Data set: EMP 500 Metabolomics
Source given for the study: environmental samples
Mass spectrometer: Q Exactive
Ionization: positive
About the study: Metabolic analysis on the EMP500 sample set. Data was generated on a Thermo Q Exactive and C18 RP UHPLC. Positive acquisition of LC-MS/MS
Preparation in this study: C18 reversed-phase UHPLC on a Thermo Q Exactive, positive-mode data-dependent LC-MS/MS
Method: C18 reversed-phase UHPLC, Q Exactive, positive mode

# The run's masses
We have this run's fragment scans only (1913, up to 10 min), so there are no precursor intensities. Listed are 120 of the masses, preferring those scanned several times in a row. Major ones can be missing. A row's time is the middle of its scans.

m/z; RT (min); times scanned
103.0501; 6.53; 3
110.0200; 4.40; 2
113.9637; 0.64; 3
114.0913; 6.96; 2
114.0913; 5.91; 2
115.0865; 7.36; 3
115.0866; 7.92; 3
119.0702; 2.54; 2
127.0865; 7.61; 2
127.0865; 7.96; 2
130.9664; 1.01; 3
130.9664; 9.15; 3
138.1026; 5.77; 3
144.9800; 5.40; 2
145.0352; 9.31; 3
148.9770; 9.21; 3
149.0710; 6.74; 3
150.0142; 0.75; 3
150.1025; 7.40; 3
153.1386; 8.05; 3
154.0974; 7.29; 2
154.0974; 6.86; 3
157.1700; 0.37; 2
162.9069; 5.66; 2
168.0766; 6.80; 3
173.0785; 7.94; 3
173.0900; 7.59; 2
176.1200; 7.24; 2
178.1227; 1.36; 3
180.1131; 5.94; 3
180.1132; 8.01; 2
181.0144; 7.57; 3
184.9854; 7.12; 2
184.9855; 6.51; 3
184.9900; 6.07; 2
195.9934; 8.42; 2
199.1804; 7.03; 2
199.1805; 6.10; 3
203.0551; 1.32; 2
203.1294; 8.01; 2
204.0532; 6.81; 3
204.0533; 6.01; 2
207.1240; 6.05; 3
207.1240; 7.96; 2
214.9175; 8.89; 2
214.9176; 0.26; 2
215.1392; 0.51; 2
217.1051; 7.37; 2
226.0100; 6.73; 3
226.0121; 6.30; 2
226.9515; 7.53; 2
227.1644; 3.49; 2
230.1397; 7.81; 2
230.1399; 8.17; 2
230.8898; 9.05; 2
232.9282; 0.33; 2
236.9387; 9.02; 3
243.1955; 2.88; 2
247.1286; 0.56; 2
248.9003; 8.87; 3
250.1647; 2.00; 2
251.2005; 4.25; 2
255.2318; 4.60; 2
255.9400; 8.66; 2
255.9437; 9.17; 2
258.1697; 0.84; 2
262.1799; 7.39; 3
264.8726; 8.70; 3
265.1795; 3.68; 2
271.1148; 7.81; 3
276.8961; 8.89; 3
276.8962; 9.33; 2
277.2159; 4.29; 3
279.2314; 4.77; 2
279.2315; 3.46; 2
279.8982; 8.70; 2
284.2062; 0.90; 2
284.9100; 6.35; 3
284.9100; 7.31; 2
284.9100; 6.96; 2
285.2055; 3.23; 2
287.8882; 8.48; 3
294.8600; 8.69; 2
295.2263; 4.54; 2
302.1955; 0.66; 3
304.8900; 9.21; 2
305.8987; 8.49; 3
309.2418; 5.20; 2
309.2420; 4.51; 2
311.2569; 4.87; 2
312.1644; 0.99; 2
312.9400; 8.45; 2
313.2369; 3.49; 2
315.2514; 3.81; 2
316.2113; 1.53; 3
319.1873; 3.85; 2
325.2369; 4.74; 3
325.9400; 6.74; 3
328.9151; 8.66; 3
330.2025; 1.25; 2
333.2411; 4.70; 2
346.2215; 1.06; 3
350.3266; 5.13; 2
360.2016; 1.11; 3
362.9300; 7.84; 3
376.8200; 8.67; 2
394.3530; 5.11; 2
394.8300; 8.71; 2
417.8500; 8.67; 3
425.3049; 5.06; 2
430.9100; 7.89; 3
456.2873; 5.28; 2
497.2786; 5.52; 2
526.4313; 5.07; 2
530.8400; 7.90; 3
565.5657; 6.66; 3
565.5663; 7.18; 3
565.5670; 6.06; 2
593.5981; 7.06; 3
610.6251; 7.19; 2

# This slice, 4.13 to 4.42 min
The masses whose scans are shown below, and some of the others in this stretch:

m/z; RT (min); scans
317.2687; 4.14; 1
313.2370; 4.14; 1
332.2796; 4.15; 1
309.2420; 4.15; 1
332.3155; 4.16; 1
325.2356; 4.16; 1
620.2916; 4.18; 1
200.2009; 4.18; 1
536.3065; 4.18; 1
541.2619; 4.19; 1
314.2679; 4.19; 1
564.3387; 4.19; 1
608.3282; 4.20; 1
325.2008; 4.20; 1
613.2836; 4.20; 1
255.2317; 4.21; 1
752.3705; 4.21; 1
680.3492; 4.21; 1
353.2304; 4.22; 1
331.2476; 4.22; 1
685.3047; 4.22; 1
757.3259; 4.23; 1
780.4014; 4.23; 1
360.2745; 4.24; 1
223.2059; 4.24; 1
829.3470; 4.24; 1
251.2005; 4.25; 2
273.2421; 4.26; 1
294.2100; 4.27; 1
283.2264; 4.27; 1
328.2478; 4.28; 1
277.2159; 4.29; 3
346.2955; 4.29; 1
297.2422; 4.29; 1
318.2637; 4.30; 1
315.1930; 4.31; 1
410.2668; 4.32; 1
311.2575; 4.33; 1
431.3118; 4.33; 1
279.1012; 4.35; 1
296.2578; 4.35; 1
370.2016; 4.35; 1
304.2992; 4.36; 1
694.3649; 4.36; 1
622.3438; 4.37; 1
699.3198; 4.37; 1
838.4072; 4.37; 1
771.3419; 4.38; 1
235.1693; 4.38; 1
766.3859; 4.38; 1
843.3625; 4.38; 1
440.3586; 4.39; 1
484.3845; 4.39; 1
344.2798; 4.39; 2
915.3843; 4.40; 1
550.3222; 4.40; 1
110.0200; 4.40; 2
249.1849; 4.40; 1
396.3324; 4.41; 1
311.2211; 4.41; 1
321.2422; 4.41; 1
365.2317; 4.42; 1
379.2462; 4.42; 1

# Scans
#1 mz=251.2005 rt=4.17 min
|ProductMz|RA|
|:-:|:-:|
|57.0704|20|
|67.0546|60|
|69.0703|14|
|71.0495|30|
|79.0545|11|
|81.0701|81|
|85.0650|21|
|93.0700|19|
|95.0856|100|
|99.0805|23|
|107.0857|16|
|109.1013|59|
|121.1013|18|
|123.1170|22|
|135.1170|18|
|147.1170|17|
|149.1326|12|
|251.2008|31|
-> Ion formula C16H27O2+; adduct and structure open. Possibly formed in the source. Confidence 1.00.

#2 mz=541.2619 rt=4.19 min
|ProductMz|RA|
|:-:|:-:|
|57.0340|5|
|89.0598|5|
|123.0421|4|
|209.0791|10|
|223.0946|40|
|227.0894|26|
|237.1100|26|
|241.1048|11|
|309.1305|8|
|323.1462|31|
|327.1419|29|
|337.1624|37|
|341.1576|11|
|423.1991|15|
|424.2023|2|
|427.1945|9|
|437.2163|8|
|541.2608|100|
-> Ion C25H42NaO11+, likely [M+Na]+ of C25H42O11; structure open. Confidence 0.88.

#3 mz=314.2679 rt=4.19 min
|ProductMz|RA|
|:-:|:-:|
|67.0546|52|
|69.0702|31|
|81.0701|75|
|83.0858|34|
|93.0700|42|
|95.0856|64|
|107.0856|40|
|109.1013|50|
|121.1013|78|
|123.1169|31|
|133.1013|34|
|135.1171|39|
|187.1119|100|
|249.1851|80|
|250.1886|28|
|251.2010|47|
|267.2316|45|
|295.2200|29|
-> Ion formula C18H36NO3+; adduct and structure open. Confidence 1.00.

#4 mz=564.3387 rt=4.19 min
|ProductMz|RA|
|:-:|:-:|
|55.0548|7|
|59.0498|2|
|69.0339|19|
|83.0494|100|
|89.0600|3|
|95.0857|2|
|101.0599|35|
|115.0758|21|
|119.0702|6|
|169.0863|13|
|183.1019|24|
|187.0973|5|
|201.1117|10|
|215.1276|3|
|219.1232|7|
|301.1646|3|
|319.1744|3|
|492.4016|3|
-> Ion C27H50NO11+, likely [M+NH4]+ of C27H46O11; structure open. A better scan would help confirm this. Confidence 0.89.

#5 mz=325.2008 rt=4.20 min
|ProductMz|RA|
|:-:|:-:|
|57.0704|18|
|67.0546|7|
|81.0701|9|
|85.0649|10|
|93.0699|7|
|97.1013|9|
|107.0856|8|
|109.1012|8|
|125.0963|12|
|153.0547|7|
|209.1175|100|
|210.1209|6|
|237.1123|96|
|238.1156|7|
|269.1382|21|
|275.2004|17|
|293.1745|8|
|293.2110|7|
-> Precursor loses C4H8 to 269.1382. Ion C18H29O5+, likely [M+H]+ of C18H28O5; structure open. Confidence 0.75.

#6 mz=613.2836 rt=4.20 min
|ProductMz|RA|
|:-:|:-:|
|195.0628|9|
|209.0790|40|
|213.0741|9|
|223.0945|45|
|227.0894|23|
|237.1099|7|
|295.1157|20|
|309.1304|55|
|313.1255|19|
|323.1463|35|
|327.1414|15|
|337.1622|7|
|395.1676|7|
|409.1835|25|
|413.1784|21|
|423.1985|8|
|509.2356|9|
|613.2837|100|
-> Ion C28H46NaO13+, likely [M+Na]+ of C28H46O13; structure open. Confidence 0.93.

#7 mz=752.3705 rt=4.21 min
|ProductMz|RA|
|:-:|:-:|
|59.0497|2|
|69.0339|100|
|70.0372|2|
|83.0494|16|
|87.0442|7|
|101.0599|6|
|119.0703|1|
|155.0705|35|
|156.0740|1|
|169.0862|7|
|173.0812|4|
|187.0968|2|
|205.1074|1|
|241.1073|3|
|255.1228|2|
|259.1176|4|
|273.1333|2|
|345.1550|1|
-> Ion C34H58NO17+, likely [M+NH4]+ of C34H54O17; structure open. Confidence 0.90. Class: Carboxylic acids and derivatives.
Possible structures for C34H54O17 [M+NH4]+ (probability):
- CCOC(=O)CC(C)OC(=O)CC(C)OC(=O)CC(C)OC(=O)CC(C)OC(=O)CC(C)OC(=O)CC(C)OC(=O)CC(C)OC(=O)CC(C)O (in silico), p=0.21
- other, p=0.79

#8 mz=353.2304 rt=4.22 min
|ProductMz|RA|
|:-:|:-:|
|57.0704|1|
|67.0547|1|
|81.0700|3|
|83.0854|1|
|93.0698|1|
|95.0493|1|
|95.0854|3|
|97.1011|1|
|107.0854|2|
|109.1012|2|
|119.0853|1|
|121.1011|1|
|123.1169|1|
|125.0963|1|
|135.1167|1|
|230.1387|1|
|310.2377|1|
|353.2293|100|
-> Ion C18H34NaO5+, likely [M+Na]+ of C18H34O5; structure open. This ion alone may not settle the call. Confidence 0.92.

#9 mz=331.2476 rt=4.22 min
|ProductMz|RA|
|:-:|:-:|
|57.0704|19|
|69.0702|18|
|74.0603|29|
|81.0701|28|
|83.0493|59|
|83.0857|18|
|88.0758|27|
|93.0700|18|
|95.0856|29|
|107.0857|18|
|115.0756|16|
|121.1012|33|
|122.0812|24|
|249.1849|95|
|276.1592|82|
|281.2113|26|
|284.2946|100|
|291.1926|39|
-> Appears at about the same time as scan 8, and the two masses fit one molecule, C18H34O5, as [M+Na]+ there and [M+H]+ here. The ion is then C18H35O5+.

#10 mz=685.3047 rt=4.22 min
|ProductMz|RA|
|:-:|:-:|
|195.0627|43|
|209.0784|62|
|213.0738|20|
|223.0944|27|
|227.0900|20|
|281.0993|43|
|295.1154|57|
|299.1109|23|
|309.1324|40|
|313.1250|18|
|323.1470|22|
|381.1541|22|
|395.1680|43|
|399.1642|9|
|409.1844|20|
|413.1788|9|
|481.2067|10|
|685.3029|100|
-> Ion C31H50NaO15+, likely [M+Na]+ of C31H50O15; structure open. Confidence 0.95.

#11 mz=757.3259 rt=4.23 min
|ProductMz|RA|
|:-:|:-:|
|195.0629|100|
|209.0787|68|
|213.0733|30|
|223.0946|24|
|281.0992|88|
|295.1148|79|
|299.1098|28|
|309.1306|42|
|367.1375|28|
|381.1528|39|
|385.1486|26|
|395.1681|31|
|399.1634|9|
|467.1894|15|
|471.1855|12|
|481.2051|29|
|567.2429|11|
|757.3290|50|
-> Comes out with scan 7, and the two masses fit one molecule, C34H54O17, as [M+NH4]+ there and [M+Na]+ here. That would make the ion C34H54NaO17+.

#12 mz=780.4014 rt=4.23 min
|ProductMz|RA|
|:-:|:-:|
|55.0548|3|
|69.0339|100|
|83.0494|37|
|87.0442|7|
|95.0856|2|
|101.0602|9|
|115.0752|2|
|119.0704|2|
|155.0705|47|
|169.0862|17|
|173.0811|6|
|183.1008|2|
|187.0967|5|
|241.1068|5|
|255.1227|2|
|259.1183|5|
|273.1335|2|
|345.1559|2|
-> Ion C36H62NO17+, likely [M+NH4]+ of C36H58O17; structure open. Confidence 0.94.

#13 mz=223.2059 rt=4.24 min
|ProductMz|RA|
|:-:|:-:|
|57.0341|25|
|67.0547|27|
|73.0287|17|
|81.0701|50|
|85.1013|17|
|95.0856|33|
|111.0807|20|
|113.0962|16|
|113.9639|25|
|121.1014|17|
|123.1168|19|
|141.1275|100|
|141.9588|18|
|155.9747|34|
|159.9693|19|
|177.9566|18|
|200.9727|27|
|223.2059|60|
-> Ion C15H27O+, likely [M+H]+ of C15H26O; structure open. Confidence 0.75.

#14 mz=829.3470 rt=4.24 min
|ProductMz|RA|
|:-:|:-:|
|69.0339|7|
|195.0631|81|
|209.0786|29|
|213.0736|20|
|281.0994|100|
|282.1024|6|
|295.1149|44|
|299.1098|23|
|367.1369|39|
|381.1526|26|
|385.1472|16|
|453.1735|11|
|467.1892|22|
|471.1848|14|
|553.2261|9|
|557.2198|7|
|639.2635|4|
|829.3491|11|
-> Tentative composition C37H58NaO19+. Confidence 0.59.

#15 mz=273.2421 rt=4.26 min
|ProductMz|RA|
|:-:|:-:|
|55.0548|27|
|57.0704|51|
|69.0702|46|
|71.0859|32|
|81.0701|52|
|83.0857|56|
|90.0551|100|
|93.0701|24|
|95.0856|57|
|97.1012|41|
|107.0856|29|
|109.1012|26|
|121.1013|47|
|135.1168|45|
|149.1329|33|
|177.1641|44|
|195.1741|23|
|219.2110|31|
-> Precursor loses 3 H2O to 219.2110. Ion C16H33O3+, likely [M+H]+ of C16H32O3; structure open. Confidence 0.98.

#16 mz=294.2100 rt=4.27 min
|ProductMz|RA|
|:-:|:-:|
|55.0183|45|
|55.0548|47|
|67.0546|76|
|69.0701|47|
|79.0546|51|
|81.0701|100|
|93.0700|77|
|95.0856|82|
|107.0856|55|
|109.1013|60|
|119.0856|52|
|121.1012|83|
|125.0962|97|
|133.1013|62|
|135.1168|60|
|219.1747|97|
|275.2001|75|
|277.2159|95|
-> Low-mass fragments fit 93.0700 C7H9+, 81.0701 C6H9+, 79.0546 C6H7+, 69.0701 C5H9+, 67.0546 C5H7+.

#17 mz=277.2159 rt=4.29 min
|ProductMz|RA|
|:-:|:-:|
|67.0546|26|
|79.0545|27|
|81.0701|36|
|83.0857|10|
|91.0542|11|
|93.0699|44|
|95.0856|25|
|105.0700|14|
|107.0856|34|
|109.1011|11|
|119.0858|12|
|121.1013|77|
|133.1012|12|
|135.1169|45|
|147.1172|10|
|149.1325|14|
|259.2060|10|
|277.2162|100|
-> Ion formula C18H29O2+; adduct and structure open. Confidence 1.00. Class: Fatty Acyls. Possibly formed in the source.

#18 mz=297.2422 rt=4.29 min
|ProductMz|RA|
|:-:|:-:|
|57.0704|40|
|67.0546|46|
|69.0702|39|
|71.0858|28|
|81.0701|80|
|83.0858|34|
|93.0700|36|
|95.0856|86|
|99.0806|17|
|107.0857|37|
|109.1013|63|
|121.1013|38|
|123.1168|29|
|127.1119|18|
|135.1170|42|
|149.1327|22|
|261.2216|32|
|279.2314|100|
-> Ion formula C18H33O3+; adduct and structure open. Confidence 1.00.

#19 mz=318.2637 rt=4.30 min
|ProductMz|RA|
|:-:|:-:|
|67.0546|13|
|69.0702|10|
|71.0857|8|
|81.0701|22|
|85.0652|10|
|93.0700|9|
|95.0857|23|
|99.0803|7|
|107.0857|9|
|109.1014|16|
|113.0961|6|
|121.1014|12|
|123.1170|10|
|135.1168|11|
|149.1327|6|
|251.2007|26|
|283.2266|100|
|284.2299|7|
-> Ion C17H36NO4+, likely [M+NH4]+ of C17H32O4; structure open. Confidence 0.98.

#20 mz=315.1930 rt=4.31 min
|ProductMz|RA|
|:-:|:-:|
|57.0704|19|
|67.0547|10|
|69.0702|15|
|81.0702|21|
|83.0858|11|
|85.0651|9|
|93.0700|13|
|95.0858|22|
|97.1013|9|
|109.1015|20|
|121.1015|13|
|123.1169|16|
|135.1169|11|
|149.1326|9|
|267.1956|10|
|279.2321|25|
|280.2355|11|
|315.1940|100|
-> Ion formula C18H28NaO3+; adduct and structure open. This ion alone may not settle the call. Confidence 0.97.

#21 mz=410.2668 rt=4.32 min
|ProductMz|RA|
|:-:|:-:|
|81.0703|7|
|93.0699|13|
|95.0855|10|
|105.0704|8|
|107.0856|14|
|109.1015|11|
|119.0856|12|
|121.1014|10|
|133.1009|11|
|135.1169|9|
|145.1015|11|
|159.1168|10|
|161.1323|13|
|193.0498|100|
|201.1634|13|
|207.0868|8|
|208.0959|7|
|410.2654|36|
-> Tentative composition C21H41KNO4+. This ion alone may not settle the call. Confidence 0.59.

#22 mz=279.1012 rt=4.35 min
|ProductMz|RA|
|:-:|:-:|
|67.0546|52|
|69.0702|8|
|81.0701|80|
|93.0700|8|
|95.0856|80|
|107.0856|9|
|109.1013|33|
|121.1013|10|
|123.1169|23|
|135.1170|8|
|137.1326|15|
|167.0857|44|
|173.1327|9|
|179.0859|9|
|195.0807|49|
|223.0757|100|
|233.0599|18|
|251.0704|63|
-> Precursor loses C2H4 to 251.0704, C2H6O to 233.0599. Ion C18H15O3+, likely [M+H]+ of C18H14O3; structure open. Confidence 0.82.
Possible structures for C18H14O3 [M+H]+ (probability):
- 2-ethoxy-3-phenylnaphthalene-1,4-dione, CCOC1=C(c2ccccc2)C(=O)c2ccccc2C1=O, p=0.35
- 2-ethoxy-6-phenylnaphthalene-1,4-dione, CCOC1=CC(=O)c2cc(-c3ccccc3)ccc2C1=O, p=0.05
- other, p=0.60

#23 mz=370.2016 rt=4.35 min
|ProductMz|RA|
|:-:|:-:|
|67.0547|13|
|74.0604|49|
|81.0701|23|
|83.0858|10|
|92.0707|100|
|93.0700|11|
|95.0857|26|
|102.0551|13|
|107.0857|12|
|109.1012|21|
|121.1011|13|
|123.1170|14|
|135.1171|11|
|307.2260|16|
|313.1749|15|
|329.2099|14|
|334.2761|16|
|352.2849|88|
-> Tentative composition C22H28NO4+. A better scan would help confirm this. Confidence 0.69.

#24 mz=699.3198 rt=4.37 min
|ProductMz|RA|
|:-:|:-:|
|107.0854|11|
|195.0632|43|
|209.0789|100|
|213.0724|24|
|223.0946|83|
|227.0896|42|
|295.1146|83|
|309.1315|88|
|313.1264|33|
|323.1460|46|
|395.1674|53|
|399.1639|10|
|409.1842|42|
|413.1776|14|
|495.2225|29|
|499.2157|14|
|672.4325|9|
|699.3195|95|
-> Ion C32H52NaO15+, likely [M+Na]+ of C32H52O15; structure open. Confidence 0.92.

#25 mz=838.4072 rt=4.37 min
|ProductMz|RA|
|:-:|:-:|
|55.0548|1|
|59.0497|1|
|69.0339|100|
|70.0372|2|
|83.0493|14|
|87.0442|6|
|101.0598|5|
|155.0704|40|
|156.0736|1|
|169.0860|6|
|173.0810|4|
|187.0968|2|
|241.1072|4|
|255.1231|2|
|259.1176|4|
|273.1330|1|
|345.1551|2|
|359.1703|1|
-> Ion C38H64NO19+, likely [M+NH4]+ of C38H60O19; structure open. Confidence 0.76.
Possible structures for C38H60O19 [M+NH4]+ (probability):
- CCOC(=O)CC(C)OC(=O)CC(C)OC(=O)CC(C)OC(=O)CC(C)OC(=O)CC(C)OC(=O)CC(C)OC(=O)CC(C)OC(=O)CC(C)OC(=O)CC(C)O (in silico), p=0.15
- other, p=0.85

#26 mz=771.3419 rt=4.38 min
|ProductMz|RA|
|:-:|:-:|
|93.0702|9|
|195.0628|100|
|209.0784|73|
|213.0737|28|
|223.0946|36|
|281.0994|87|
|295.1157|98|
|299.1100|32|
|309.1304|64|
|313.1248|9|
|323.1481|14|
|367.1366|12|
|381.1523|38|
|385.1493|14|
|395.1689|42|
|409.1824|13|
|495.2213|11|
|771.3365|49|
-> Ion C35H56NaO17+, likely [M+Na]+ of C35H56O17; structure open. Confidence 0.96.

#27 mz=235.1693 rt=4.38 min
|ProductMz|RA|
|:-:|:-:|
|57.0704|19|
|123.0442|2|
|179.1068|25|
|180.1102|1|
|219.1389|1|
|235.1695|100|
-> Precursor loses C4H8 to 179.1068. [M+H]+ of C15H22O2, probably 3,5-Ditert-butyl-4-hydroxybenzaldehyde, CC(C)(C)c1cc(C=O)cc(C(C)(C)C)c1O. Confidence 0.88.
Possible structures for C15H22O2 [M+H]+ (probability):
- 3,5-Ditert-butyl-4-hydroxybenzaldehyde, CC(C)(C)c1cc(C=O)cc(C(C)(C)C)c1O, p=0.88
- 3,5-Di-tert-butylsalicylaldehyde, CC(C)(C)c1cc(C=O)c(O)c(C(C)(C)C)c1, p=0.06
- other, p=0.06

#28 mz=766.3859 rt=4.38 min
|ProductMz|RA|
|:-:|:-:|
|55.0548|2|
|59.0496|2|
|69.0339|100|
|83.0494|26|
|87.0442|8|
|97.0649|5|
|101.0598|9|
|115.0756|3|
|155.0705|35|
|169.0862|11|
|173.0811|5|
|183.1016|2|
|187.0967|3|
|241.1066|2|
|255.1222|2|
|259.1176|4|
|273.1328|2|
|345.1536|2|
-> Appears at about the same time as scan 26, and the two masses fit one molecule, C35H56O17, as [M+Na]+ there and [M+NH4]+ here. The ion is then C35H60NO17+.

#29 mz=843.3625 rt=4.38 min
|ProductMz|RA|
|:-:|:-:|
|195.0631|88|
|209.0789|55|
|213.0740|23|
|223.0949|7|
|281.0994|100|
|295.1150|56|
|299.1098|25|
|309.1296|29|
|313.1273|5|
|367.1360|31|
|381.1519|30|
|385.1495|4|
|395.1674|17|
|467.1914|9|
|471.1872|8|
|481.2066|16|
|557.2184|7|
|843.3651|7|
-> Appears at about the same time as scan 25, and together they fit one molecule, C38H60O19, as [M+NH4]+ there and [M+Na]+ here. So this ion is probably C38H60NaO19+.

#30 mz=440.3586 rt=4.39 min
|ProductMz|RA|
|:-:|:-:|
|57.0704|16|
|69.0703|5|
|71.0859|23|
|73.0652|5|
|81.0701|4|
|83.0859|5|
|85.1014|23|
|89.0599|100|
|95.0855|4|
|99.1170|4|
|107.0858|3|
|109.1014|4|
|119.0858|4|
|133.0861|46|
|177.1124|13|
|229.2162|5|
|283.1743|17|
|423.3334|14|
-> Precursor loses NH3 to 423.3334. Tentatively CCCCCCCCCCOCCOCCOCCOCCOCCOCCO or a related isomer (C22H46O7, [M+NH4]+). Confidence 0.63.

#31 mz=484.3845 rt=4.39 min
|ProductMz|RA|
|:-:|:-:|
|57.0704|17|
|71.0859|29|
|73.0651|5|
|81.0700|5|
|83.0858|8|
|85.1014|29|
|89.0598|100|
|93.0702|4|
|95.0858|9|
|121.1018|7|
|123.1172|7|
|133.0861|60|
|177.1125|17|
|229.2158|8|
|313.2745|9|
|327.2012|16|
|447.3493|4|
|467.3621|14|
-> Tentatively CCCCCCCCCCOCCOCCOCCOCCOCCOCCOCCO or a related isomer (C24H50O8, [M+NH4]+). Confidence 0.65.

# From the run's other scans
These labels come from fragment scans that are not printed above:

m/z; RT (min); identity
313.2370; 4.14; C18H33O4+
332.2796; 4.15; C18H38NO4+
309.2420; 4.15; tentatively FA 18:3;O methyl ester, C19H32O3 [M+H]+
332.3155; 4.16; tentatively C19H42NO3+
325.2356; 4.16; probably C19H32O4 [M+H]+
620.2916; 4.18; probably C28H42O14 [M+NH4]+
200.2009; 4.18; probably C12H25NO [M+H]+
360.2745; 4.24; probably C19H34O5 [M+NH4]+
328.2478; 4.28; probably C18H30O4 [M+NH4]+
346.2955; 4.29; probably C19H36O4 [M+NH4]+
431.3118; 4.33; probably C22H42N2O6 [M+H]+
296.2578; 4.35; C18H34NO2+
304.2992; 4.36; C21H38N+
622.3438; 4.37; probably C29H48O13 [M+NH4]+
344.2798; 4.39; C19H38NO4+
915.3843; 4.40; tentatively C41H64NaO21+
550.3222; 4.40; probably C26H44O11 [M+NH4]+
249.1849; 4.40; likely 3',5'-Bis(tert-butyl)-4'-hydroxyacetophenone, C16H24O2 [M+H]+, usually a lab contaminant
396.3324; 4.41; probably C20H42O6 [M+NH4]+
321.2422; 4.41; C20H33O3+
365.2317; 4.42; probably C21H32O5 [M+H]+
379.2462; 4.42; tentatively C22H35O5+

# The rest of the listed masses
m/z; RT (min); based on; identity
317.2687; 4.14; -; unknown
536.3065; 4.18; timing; probably [M+NH4]+ of the molecule that gives 541.2619 (C25H42O11)
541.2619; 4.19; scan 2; probably C25H42O11 [M+Na]+
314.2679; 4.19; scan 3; C18H36NO3+
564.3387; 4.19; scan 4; probably C27H46O11 [M+NH4]+
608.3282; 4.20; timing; probably [M+NH4]+ of the molecule that gives 613.2836 (C28H46O13)
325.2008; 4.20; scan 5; probably C18H28O5 [M+H]+
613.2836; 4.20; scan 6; probably C28H46O13 [M+Na]+
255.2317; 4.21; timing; probably [M+H-H2O]+ of the molecule that gives 273.2421 (C16H32O3)
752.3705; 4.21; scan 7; probably C34H54O17 [M+NH4]+
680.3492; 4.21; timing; probably [M+NH4]+ of the molecule that gives 685.3047 (C31H50O15)
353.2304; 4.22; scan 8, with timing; probably [M+Na]+ of the molecule that gives 331.2476 (C18H34O5)
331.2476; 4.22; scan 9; probably C18H34O5 [M+H]+
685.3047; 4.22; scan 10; probably C31H50O15 [M+Na]+
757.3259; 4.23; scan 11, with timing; probably [M+Na]+ of the molecule that gives 752.3705 (C34H54O17)
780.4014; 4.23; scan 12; probably C36H58O17 [M+NH4]+
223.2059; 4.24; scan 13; probably C15H26O [M+H]+
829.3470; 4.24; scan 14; tentatively C37H58NaO19+
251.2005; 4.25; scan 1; C16H27O2+
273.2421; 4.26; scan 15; probably C16H32O3 [M+H]+
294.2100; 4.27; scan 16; unknown
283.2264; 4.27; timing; probably [M+H-H2O]+ of the molecule that gives 318.2637 (C17H32O4)
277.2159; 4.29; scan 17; C18H29O2+
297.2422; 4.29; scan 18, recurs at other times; C18H33O3+ (perhaps background, or a peak's tail)
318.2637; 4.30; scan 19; probably C17H32O4 [M+NH4]+
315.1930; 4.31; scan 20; probably C18H28NaO3+
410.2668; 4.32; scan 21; tentatively C21H41KNO4+
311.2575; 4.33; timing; probably [M+H-H2O]+ of the molecule that gives 346.2955 (C19H36O4)
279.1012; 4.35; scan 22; probably C18H14O3 [M+H]+
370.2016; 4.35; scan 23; tentatively C22H28NO4+
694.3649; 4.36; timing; probably [M+NH4]+ of the molecule that gives 699.3198 (C32H52O15)
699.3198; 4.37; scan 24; probably C32H52O15 [M+Na]+
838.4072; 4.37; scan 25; probably C38H60O19 [M+NH4]+
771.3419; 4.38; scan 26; probably C35H56O17 [M+Na]+
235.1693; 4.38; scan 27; likely 3,5-Ditert-butyl-4-hydroxybenzaldehyde, C15H22O2 [M+H]+, usually a lab contaminant
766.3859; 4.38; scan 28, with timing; probably [M+NH4]+ of the molecule that gives 771.3419 (C35H56O17)
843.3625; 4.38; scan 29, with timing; probably [M+Na]+ of the molecule that gives 838.4072 (C38H60O19)
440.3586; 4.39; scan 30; tentatively CCCCCCCCCCOCCOCCOCCOCCOCCOCCO or an isomer, C22H46O7 [M+NH4]+, usually a lab contaminant
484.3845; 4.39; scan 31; tentatively CCCCCCCCCCOCCOCCOCCOCCOCCOCCOCCO or an isomer, C24H50O8 [M+NH4]+, usually a lab contaminant
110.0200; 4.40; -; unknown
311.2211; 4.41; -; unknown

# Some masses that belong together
- At 4.19 min, 2 masses probably come from one molecule, C25H42O11: 541.2619 [M+Na]+ and 536.3065 [M+NH4]+.
- At 4.20 min, 2 masses probably come from one molecule, C28H46O13: 613.2836 [M+Na]+ and 608.3282 [M+NH4]+.
- At 4.21 min, 2 masses probably come from one molecule, C34H54O17: 752.3705 [M+NH4]+ and 757.3259 [M+Na]+.
- At 4.22 min, 2 masses probably come from one molecule, C18H34O5: 331.2476 [M+H]+ and 353.2304 [M+Na]+.
- At 4.22 min, 2 masses probably come from one molecule, C31H50O15: 685.3047 [M+Na]+ and 680.3492 [M+NH4]+.
- At 4.26 min, 2 masses probably come from one molecule, C16H32O3: 273.2421 [M+H]+ and 255.2317 [M+H-H2O]+.
- At 4.29 min, 2 masses probably come from one molecule, C19H36O4: 346.2955 [M+NH4]+ and 311.2575 [M+H-H2O]+.
- At 4.30 min, 2 masses probably come from one molecule, C17H32O4: 318.2637 [M+NH4]+ and 283.2264 [M+H-H2O]+.
- At 4.37 min, 2 masses probably come from one molecule, C32H52O15: 699.3198 [M+Na]+ and 694.3649 [M+NH4]+.
- At 4.37 min, 2 masses probably come from one molecule, C38H60O19: 838.4072 [M+NH4]+ and 843.3625 [M+Na]+.
- At 4.38 min, 2 masses probably come from one molecule, C35H56O17: 771.3419 [M+Na]+ and 766.3859 [M+NH4]+.